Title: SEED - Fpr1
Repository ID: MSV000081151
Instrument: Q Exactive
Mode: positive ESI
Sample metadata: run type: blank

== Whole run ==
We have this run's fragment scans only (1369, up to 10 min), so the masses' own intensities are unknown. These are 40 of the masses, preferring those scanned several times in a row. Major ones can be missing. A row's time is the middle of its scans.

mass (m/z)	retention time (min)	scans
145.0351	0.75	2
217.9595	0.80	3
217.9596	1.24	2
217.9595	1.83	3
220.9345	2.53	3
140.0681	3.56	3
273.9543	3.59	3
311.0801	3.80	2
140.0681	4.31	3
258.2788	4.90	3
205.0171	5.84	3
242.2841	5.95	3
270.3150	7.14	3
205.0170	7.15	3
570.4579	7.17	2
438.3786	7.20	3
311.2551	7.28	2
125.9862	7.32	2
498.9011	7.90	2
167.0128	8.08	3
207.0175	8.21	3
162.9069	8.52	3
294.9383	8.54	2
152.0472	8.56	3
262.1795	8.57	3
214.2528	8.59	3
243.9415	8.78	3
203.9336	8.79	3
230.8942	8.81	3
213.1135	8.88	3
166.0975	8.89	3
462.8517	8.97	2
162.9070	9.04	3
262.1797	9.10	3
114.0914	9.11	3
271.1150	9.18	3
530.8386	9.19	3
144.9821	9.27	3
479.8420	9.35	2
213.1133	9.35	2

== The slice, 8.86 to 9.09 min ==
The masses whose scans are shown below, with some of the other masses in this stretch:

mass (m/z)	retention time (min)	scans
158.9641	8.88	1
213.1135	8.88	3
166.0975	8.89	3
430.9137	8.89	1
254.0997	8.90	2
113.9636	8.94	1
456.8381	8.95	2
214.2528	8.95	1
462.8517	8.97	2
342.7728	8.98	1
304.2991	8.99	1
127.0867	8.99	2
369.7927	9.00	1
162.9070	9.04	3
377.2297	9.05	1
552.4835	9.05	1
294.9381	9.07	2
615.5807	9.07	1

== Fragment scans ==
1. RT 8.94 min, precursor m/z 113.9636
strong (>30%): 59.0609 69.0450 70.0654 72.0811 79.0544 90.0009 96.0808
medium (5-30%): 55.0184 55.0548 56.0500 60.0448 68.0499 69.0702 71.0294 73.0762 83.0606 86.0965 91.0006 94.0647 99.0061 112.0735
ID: Reads as iron adduct ion (FeC2H4NO+). This scan alone may not settle the call.

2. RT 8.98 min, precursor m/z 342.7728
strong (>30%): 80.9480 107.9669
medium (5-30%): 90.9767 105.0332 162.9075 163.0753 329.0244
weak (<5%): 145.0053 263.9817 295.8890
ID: Likely inorganic or metal-containing ion.

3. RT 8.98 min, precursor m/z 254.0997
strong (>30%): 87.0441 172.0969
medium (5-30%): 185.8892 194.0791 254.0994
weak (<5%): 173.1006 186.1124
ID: [M+Na]+ of C10H17NO5; best candidate, uncertain: 2-[acetyl(2-acetyloxyethyl)amino]ethyl acetate, CC(=O)OCCN(CCOC(C)=O)C(C)=O. Class: Carboxylic acids and derivatives.
Ranked candidates for C10H17NO5 [M+Na]+:
2-[acetyl(2-acetyloxyethyl)amino]ethyl acetate, CC(=O)OCCN(CCOC(C)=O)C(C)=O 0.65
none of these 0.35
Annotated peaks:
254.0994 C10H17NNaO5+ precursor
194.0791 C8H13NNaO3+ (C2H4O2 lost)
186.1124 C9H16NO3+ (CHNaO2 lost)
172.0969 C8H14NO3+ (C2H3NaO2 lost)
87.0441 C4H7O2+

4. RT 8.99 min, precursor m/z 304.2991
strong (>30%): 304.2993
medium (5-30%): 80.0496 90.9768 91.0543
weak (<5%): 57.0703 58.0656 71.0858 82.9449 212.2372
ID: [M]+ of C21H38N; a weak lead is Benzododecinium, CCCCCCCCCCCC[N+](C)(C)Cc1ccccc1 or something close to it.
Annotated peaks:
304.2993 C21H38N+ precursor
212.2372 C14H30N+ (C7H8 lost)
91.0543 C7H7+
80.0496 C5H6N+
71.0858 C5H11+
58.0656 C3H8N+
57.0703 C4H9+

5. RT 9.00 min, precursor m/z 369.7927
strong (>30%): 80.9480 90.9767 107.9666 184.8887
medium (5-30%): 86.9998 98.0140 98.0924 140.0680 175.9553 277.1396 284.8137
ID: Likely inorganic or metal-containing ion.

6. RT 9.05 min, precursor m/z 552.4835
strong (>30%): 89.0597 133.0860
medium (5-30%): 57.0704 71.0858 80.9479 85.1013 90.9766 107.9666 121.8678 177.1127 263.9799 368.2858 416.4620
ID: [M+NH4]+ of C30H62O7; a weak lead is CCCCCCCCCCCCCCCCCCOCCOCCOCCOCCOCCOCCO or something close to it. Class: Organooxygen compounds.
Annotated peaks:
85.1013 C6H13+
71.0858 C5H11+
57.0704 C4H9+

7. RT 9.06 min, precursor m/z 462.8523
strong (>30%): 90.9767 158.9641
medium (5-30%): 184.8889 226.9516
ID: Reads as salt cluster ion (C4H8O10Cl2Na6K+).

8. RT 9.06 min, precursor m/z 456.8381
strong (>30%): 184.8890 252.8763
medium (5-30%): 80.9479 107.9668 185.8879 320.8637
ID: Likely inorganic or metal-containing ion.

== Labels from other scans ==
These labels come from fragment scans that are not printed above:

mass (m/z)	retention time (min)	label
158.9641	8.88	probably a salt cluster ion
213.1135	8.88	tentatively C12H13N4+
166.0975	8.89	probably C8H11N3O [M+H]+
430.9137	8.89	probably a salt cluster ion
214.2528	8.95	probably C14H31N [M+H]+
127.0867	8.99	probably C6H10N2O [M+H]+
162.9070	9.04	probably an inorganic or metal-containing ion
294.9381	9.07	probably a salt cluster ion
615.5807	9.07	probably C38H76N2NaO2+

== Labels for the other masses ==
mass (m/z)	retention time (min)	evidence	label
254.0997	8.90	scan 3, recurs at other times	tentatively 2-[acetyl(2-acetyloxyethyl)amino]ethyl acetate, C10H17NO5 [M+Na]+, usually a lab contaminant (perhaps background, or a peak's tail)
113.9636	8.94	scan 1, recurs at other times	probably an iron adduct ion (perhaps background, or a peak's tail)
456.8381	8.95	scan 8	probably an inorganic or metal-containing ion
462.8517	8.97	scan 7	probably a salt cluster ion
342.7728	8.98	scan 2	probably an inorganic or metal-containing ion
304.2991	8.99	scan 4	tentatively Benzododecinium or an isomer, C21H38N [M]+, usually a lab contaminant
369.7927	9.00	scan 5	probably an inorganic or metal-containing ion
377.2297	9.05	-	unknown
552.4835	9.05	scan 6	tentatively CCCCCCCCCCCCCCCCCCOCCOCCOCCOCCOCCOCCO or an isomer, C30H62O7 [M+NH4]+, usually a lab contaminant